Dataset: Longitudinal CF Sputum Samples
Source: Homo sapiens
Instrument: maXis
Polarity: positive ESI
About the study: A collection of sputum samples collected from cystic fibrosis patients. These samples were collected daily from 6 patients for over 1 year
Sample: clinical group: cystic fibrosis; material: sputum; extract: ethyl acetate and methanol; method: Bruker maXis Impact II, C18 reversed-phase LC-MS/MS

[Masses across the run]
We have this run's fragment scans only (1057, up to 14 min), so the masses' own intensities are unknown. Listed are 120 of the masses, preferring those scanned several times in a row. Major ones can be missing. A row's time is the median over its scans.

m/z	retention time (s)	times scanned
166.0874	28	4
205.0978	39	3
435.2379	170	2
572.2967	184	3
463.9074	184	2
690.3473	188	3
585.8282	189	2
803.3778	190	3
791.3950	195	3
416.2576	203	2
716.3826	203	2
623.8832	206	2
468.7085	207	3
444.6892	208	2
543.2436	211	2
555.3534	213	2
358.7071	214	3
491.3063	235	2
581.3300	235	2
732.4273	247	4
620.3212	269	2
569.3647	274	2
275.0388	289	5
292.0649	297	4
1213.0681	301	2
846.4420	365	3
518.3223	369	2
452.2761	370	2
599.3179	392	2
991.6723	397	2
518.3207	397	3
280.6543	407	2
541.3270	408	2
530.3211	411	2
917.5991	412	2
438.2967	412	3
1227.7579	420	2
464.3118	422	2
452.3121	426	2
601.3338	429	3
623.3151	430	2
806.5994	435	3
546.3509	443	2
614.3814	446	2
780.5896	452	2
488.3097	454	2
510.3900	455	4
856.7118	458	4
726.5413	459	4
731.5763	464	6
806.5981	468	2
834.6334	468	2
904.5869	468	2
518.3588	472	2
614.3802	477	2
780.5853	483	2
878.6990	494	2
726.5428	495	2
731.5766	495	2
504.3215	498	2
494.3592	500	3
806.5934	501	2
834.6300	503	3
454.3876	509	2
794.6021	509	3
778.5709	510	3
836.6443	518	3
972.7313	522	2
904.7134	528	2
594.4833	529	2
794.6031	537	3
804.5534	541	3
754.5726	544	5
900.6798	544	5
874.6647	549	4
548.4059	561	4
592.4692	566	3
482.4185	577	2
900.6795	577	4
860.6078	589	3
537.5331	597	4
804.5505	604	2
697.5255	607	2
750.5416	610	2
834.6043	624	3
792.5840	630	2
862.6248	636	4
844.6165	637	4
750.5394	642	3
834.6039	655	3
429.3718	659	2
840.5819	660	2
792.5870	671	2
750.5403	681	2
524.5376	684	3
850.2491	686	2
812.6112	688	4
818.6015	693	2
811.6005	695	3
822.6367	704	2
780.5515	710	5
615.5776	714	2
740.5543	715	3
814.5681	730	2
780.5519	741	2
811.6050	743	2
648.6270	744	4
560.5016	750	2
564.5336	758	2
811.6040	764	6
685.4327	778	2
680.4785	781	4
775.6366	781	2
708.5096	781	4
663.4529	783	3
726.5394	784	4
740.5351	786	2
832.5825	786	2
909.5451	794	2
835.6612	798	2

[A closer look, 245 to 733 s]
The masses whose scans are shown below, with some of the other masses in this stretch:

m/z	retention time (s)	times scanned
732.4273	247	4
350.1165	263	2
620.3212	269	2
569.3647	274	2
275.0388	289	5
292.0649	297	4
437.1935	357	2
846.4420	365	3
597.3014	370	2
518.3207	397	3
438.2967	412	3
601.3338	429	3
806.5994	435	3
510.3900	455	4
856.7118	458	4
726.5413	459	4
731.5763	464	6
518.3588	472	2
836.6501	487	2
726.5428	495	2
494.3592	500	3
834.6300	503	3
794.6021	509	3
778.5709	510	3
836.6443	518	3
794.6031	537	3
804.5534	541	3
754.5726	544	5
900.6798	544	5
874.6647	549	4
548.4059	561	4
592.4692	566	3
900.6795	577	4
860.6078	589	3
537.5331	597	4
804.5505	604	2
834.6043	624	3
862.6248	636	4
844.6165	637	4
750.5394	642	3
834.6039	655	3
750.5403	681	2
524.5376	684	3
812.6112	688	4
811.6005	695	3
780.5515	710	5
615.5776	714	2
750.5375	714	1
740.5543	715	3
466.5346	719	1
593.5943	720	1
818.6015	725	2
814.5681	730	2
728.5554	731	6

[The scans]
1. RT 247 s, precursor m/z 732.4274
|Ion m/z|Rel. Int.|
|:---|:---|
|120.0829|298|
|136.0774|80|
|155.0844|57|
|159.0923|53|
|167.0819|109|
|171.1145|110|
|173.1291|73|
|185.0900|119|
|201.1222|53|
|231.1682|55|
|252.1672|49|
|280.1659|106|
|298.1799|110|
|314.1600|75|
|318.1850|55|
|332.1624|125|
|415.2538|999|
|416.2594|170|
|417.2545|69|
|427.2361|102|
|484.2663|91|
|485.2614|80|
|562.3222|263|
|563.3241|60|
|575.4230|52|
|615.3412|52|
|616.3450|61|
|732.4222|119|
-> Ion C36H58N7O9+, likely [M+H]+ of C36H57N7O9; structure open. This scan alone may not settle the call.
Peak assignments: 155.0844 C12H11+ | 159.0923 C10H11N2+ | 167.0819 C8H11N2O2+ | 173.1291 C8H17N2O2+ | 201.1222 C9H17N2O3+ | 252.1672 C8H22N5O4+ | 280.1659 C14H22N3O3+ | 575.4230 C31H55N6O4+ | 615.3412 C32H47N4O8+ | 732.4222 C36H58N7O9+ precursor

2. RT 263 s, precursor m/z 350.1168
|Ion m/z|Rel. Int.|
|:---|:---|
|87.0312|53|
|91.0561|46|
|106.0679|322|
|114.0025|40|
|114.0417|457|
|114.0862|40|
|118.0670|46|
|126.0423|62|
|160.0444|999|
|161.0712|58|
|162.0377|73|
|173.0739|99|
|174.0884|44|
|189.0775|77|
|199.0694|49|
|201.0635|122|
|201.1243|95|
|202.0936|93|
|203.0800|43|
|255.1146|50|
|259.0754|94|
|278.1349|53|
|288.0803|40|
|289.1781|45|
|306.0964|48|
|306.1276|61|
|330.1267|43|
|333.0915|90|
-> Best ion formula, uncertain: C16H20N3O4S+. Some main peaks are unassigned, so the spectrum may be mixed.

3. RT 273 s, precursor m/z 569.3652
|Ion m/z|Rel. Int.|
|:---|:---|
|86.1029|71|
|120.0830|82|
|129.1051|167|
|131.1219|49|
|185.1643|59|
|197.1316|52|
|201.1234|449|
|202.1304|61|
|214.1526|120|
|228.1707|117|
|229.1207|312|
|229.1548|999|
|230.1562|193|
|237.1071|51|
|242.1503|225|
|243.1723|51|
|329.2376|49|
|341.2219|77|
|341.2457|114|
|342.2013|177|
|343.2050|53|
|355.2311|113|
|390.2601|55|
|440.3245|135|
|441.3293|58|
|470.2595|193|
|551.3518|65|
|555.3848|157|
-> Best ion formula, uncertain: C27H49N6O7+. This scan alone may not settle the call.
Peak assignments: 185.1643 C10H21N2O+ | 197.1316 C15H17+ | 201.1234 C9H17N2O3+ | 202.1304 C7H16N5O2+ | 228.1707 C11H22N3O2+ | 229.1548 C11H21N2O3+ | 242.1503 C11H20N3O3+ | 342.2013 C16H28N3O5+ | 470.2595 C21H36N5O7+ (C6H13N lost) | 551.3518 C27H47N6O6+ (H2O lost)

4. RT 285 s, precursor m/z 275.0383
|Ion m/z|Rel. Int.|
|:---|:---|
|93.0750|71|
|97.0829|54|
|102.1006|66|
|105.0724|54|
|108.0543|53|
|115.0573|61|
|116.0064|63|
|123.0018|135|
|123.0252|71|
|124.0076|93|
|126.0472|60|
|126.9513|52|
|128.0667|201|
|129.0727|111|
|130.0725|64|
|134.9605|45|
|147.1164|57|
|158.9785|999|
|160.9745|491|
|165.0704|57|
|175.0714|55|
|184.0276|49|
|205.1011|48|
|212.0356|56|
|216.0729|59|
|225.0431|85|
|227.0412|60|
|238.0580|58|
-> Best ion formula, uncertain: C16H13Cl2+. This scan alone may not settle the call. Some main peaks are unassigned, so the spectrum may be mixed.

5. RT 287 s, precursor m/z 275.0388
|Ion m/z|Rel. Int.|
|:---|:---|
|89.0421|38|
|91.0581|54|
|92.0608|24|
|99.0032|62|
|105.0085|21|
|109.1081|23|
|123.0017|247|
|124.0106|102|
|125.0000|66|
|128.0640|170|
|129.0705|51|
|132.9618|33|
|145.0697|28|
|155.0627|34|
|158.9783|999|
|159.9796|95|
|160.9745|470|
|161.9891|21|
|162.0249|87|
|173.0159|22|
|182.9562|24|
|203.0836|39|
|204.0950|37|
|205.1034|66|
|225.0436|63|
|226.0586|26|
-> Best ion formula, uncertain: C16H13Cl2+. This scan alone may not settle the call. Some main peaks are unassigned, so the spectrum may be mixed.

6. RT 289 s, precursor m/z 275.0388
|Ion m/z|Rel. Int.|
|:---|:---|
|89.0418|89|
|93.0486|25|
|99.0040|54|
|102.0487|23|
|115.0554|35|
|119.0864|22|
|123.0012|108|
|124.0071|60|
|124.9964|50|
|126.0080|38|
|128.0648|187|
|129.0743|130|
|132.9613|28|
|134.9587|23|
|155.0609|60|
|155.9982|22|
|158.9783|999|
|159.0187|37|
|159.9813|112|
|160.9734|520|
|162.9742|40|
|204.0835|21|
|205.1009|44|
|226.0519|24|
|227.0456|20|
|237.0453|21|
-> Best ion formula, uncertain: C16H13Cl2+. This scan alone may not settle the call. Some main peaks are unassigned, so the spectrum may be mixed.

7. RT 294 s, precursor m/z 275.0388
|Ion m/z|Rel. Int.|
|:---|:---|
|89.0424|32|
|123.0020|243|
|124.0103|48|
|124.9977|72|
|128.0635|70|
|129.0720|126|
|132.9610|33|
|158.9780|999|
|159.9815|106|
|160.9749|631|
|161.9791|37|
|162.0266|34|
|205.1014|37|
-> Best ion formula, uncertain: C16H13Cl2+. This scan alone may not settle the call. Some main peaks are unassigned, so the spectrum may be mixed.

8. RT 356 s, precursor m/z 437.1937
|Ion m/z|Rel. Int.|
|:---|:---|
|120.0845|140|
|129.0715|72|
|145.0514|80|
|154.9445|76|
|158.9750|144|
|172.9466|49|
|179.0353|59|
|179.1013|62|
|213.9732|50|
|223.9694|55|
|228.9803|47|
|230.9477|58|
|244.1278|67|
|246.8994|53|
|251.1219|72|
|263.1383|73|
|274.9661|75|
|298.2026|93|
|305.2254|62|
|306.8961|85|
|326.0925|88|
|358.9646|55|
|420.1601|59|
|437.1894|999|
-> Best ion formula, uncertain: C24H30NaO6+. This scan alone may not settle the call.

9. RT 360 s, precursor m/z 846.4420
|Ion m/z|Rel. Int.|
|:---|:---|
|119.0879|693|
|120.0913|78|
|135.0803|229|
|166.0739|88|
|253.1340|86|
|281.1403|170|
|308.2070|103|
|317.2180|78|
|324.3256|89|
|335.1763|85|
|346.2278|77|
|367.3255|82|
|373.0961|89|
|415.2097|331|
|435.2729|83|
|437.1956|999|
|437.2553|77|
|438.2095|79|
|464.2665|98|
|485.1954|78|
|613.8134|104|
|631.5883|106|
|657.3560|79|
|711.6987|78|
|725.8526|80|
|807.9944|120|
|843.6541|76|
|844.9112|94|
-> Best ion formula, uncertain: C48H64NO12+. This ion alone may not settle the call.
Peak assignments: 135.0803 C9H11O+ | 308.2070 C14H30NO6+ | 324.3256 C21H42NO+ | 335.1763 C26H23+ | 415.2097 C24H31O6+ | 435.2729 C25H39O6+ | 437.1956 C26H29O6+ | 438.2095 C22H32NO8+ | 464.2665 C25H38NO7+ | 485.1954 C30H29O6+ | 657.3560 C37H53O10+

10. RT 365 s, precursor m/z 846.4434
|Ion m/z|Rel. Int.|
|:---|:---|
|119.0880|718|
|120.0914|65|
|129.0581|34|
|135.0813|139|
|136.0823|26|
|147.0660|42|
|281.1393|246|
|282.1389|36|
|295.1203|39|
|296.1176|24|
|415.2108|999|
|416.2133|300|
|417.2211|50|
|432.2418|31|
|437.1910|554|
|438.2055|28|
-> [2M+NH4]+ of C24H30O6; a weak lead is Austinoneol, C=C1C2(C)CC3=C(C)C4(C=CC(=O)OC4(C)C)CCC3(C)C1(C(=O)OC)C(=O)C2O or something close to it. This ion alone may not settle the call.
Peak assignments: 135.0813 C9H11O+ | 147.0660 C6H11O4+ | 281.1393 C15H21O5+ | 415.2108 C24H31O6+ | 417.2211 C31H29O+

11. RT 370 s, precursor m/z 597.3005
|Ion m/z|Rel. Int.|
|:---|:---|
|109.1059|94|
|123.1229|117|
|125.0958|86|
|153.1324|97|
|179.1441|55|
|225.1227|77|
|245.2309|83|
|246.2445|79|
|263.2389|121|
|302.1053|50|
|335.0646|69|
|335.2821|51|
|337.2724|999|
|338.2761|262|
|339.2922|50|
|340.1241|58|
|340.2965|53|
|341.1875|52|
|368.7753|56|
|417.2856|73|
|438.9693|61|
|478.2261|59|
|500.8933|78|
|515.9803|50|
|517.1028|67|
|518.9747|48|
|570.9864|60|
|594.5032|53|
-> Best ion formula, uncertain: C27H50O12P+. Likely class: Glycerophospholipids.
Peak assignments: 125.0958 C8H13O+ | 179.1441 C12H19O+ | 225.1227 C9H22O4P+ | 337.2724 C21H37O3+ | 341.1875 C18H30O4P+ | 417.2856 C22H41O7+

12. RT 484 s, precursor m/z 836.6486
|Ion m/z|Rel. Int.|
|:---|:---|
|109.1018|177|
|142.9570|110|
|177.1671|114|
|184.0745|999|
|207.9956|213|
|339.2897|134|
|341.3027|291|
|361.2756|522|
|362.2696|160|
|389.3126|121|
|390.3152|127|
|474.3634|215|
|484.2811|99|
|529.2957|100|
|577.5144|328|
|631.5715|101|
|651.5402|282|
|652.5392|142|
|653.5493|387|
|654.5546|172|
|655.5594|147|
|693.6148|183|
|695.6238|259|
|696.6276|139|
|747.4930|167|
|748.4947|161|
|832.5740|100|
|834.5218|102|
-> Best ion formula, uncertain: C49H91NO7P+. This scan alone may not settle the call.
Peak assignments: 109.1018 C8H13+ | 339.2897 C21H39O3+ | 341.3027 C21H41O3+ | 362.2696 C22H36NO3+ | 484.2811 C25H43NO6P+ | 652.5392 C39H75NO4P+ | 696.6276 C46H82NO3+

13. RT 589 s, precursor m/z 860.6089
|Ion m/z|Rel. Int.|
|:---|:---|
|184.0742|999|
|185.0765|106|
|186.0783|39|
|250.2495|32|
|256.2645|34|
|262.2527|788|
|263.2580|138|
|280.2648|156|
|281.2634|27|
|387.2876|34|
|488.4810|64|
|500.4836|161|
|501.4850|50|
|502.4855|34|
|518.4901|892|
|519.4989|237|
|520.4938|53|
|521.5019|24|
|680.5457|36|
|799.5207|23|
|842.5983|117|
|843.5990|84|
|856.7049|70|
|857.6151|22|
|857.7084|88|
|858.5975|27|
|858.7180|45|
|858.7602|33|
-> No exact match. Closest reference: Hex2Cer 34:1;O2 ([M+H]+ 862.6250), shifted by -2.0157 (-H2). So [M+H]+ of C46H85NO13. The scaffold is a hypothesis.
Peak assignments: 256.2645 C16H34NO+ | 262.2527 C18H32N+ | 280.2648 C18H34NO+ | 488.4810 C33H62NO+ | 500.4836 C34H62NO+ | 518.4901 C34H64NO2+ | 680.5457 C40H74NO7+ | 842.5983 C46H84NO12+ (H2O lost)

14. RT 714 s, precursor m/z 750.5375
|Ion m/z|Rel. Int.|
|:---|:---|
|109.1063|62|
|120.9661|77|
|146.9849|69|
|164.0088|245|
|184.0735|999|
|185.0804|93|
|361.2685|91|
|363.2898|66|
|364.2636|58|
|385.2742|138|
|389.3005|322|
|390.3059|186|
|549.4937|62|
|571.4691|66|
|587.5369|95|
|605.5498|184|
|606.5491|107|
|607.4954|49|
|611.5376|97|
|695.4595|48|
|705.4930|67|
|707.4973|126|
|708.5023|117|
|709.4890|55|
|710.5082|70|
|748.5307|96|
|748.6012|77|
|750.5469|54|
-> Ion C43H77NO7P+, likely [M+H]+ of C43H76NO7P; structure open. This scan alone may not settle the call.
Peak assignments: 146.9849 C4H4O4P+ | 164.0088 C4H7NO4P+ | 185.0804 C9H13O4+ | 363.2898 C23H39O3+ | 364.2636 C25H34NO+ | 385.2742 C25H37O3+ | 389.3005 C25H41O3+ | 571.4691 C37H63O4+ | 587.5369 C39H71O3+ | 605.5498 C39H73O4+ | 611.5376 C41H71O3+ | 707.4973 C41H72O7P+ (C2H5N lost) | 710.5082 C40H73NO7P+ (C3H4 lost) | 750.5469 C43H77NO7P+ precursor

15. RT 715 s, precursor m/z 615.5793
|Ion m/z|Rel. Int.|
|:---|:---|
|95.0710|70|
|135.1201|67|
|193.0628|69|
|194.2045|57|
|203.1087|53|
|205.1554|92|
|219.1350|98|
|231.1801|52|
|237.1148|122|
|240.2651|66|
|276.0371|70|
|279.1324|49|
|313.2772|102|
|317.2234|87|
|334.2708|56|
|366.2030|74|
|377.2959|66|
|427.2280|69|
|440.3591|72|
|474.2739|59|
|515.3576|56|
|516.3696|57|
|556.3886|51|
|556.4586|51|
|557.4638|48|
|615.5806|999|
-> Best ion formula, uncertain: C38H76N2NaO2+. This ion alone may not settle the call.

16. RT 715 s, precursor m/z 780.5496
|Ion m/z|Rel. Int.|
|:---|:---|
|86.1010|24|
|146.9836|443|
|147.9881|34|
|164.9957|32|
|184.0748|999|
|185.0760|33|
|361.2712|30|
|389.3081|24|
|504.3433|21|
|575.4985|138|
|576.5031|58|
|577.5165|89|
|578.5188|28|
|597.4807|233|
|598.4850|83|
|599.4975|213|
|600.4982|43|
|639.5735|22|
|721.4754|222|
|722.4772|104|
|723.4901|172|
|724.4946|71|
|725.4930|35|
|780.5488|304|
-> Best ion formula, uncertain: C42H80NNaO8P+.
Peak assignments: 146.9836 C4H4O4P+ | 721.4754 C39H71NaO8P+ (C3H9N lost) | 723.4901 C39H73NaO8P+ (C3H7N lost) | 780.5488 C42H80NNaO8P+ precursor

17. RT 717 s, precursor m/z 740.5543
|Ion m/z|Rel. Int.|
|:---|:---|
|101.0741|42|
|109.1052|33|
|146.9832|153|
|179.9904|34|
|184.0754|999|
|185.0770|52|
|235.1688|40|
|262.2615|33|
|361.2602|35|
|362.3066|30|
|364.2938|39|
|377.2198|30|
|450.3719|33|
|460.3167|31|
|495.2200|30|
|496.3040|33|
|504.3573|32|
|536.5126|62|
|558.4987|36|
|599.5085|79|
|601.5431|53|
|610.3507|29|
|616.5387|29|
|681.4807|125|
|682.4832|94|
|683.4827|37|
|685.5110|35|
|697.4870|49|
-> Probably PC O-34:4, C42H78NO7P, as [M+H]+.
Peak assignments: 146.9832 C4H4O4P+ | 681.4807 C39H70O7P+ (C3H9N lost) | 682.4832 C38H69NO7P+ (C4H10 lost)

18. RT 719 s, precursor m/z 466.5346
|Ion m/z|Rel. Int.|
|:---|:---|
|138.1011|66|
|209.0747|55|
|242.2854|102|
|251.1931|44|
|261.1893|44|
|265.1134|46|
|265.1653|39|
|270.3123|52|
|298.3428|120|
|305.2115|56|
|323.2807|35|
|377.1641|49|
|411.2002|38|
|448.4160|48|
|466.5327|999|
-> Best ion formula, uncertain: C32H68N+.

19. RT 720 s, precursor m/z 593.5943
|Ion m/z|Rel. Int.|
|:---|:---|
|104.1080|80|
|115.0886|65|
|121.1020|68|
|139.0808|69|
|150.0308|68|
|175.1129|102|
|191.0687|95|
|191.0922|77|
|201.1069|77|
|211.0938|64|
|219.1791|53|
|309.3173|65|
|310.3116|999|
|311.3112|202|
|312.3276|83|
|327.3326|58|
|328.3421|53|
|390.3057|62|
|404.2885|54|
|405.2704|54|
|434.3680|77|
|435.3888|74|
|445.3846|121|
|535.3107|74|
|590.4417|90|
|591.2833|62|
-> Best ion formula, uncertain: C38H77N2O2+.
Ranked candidates for C38H76N2O2 [M+H]+: CCCCCCCCCCCCCCCCCC(=O)NCCNC(=O)CCCCCCCCCCCCCCCCC 0.41 | CC(C)CCCCCCCCCCCCCCC(=O)NCCNC(=O)CCCCCCCCCCCCCCC(C)C 0.04 | not listed 0.55
Peak assignments: 104.1080 C5H14NO+ | 121.1020 C9H13+ | 310.3116 C20H40NO+ | 312.3276 C20H42NO+

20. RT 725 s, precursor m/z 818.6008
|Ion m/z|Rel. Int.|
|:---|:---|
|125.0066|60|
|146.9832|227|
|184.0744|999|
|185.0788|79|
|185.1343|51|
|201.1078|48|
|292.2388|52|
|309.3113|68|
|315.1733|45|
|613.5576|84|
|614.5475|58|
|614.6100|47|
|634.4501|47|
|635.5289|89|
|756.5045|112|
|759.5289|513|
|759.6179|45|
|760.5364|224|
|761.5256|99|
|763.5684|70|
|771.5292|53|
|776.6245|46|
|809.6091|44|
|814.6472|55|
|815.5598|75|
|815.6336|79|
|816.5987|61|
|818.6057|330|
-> Probably PC O-40:7, C48H84NO7P, as [M+H]+.
Peak assignments: 146.9832 C4H4O4P+ | 613.5576 C41H73O3+ | 614.5475 C40H72NO3+ | 614.6100 C38H80NO4+ | 759.5289 C45H76O7P+ (C3H9N lost) | 763.5684 C45H80O7P+ (C3H5N lost)

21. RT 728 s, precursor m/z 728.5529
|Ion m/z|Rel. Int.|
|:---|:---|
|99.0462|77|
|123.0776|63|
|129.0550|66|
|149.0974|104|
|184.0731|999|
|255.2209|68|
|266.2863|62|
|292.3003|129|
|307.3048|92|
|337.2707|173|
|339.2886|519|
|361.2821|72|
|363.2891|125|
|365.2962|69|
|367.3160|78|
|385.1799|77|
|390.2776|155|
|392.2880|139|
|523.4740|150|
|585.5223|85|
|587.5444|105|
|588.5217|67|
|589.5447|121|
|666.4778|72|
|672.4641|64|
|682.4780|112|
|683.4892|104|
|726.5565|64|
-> Ion formula C41H79NO7P+; adduct and structure open. This scan alone may not settle the call.
Peak assignments: 129.0550 C6H9O3+ | 292.3003 C20H38N+ | 337.2707 C21H37O3+ | 339.2886 C21H39O3+ | 363.2891 C23H39O3+ | 392.2880 C20H43NO4P+ | 523.4740 C33H63O4+ | 585.5223 C39H69O3+ | 666.4778 C38H69NO6P+

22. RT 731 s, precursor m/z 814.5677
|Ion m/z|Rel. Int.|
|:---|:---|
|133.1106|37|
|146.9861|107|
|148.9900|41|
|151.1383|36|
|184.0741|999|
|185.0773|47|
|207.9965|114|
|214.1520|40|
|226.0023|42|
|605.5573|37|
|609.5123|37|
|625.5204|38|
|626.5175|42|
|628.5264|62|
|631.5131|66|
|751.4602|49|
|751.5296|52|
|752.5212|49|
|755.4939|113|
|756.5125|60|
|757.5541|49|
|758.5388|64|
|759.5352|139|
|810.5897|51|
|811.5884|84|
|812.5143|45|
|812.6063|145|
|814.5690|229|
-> Tentatively the lipid PC O-40:8;O (C48H82NO8P, [M+H-H2O]+). This scan alone may not settle the call.
Peak assignments: 628.5264 C40H70NO4+ | 755.4939 C45H72O7P+ (C3H9N lost) | 757.5541 C46H78O6P+ (C2H3NO lost) | 759.5352 C45H76O7P+ (C3H5N lost) | 814.5690 C48H81NO7P+ precursor

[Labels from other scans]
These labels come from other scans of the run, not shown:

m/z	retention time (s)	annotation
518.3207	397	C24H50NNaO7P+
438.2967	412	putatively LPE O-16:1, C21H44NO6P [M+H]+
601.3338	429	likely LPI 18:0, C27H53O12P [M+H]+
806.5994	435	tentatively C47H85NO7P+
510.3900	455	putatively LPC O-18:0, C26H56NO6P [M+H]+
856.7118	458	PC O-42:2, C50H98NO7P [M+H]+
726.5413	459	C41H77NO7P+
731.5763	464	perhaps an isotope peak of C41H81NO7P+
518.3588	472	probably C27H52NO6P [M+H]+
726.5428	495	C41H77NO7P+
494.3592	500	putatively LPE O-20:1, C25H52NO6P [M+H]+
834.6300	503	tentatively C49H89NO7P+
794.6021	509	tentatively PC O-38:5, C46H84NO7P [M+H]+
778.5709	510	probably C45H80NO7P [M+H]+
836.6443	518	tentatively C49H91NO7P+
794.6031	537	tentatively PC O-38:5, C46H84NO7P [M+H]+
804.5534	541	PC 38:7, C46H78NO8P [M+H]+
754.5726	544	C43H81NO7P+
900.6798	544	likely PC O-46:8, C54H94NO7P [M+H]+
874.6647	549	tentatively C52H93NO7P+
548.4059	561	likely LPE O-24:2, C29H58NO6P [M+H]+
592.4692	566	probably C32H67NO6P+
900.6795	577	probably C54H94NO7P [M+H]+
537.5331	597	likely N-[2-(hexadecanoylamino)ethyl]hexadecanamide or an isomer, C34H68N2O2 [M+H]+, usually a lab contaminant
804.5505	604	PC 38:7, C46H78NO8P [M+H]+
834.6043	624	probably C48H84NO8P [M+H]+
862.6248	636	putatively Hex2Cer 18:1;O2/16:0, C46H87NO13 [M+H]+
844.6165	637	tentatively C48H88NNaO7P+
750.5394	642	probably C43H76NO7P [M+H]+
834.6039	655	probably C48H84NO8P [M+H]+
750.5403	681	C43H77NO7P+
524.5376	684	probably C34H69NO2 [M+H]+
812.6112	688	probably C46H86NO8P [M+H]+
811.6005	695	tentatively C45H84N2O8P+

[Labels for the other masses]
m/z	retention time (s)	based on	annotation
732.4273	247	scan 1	probably C36H57N7O9 [M+H]+
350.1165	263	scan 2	tentatively C16H20N3O4S+ (the spectrum may be mixed)
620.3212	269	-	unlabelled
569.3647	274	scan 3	tentatively C27H49N6O7+
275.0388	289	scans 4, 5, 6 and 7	tentatively C16H13Cl2+ (the spectrum may be mixed)
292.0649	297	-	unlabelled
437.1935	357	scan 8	tentatively C24H30NaO6+
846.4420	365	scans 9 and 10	tentatively Austinoneol or an isomer, C24H30O6 [2M+NH4]+
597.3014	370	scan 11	tentatively C27H50O12P+
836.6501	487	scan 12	tentatively C49H91NO7P+
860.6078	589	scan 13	probably C46H85NO13 [M+H]+
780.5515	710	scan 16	tentatively C42H80NNaO8P+
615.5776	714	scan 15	tentatively C38H76N2NaO2+
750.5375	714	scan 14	probably C43H76NO7P [M+H]+
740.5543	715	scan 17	likely PC O-34:4, C42H78NO7P [M+H]+
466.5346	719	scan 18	tentatively C32H68N+
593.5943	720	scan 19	tentatively C38H77N2O2+
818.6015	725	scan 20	likely PC O-40:7, C48H84NO7P [M+H]+
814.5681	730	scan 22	tentatively PC O-40:8;O, C48H82NO8P [M+H-H2O]+
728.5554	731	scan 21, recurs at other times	probably C41H79NO7P+ (perhaps background, or a peak's tail)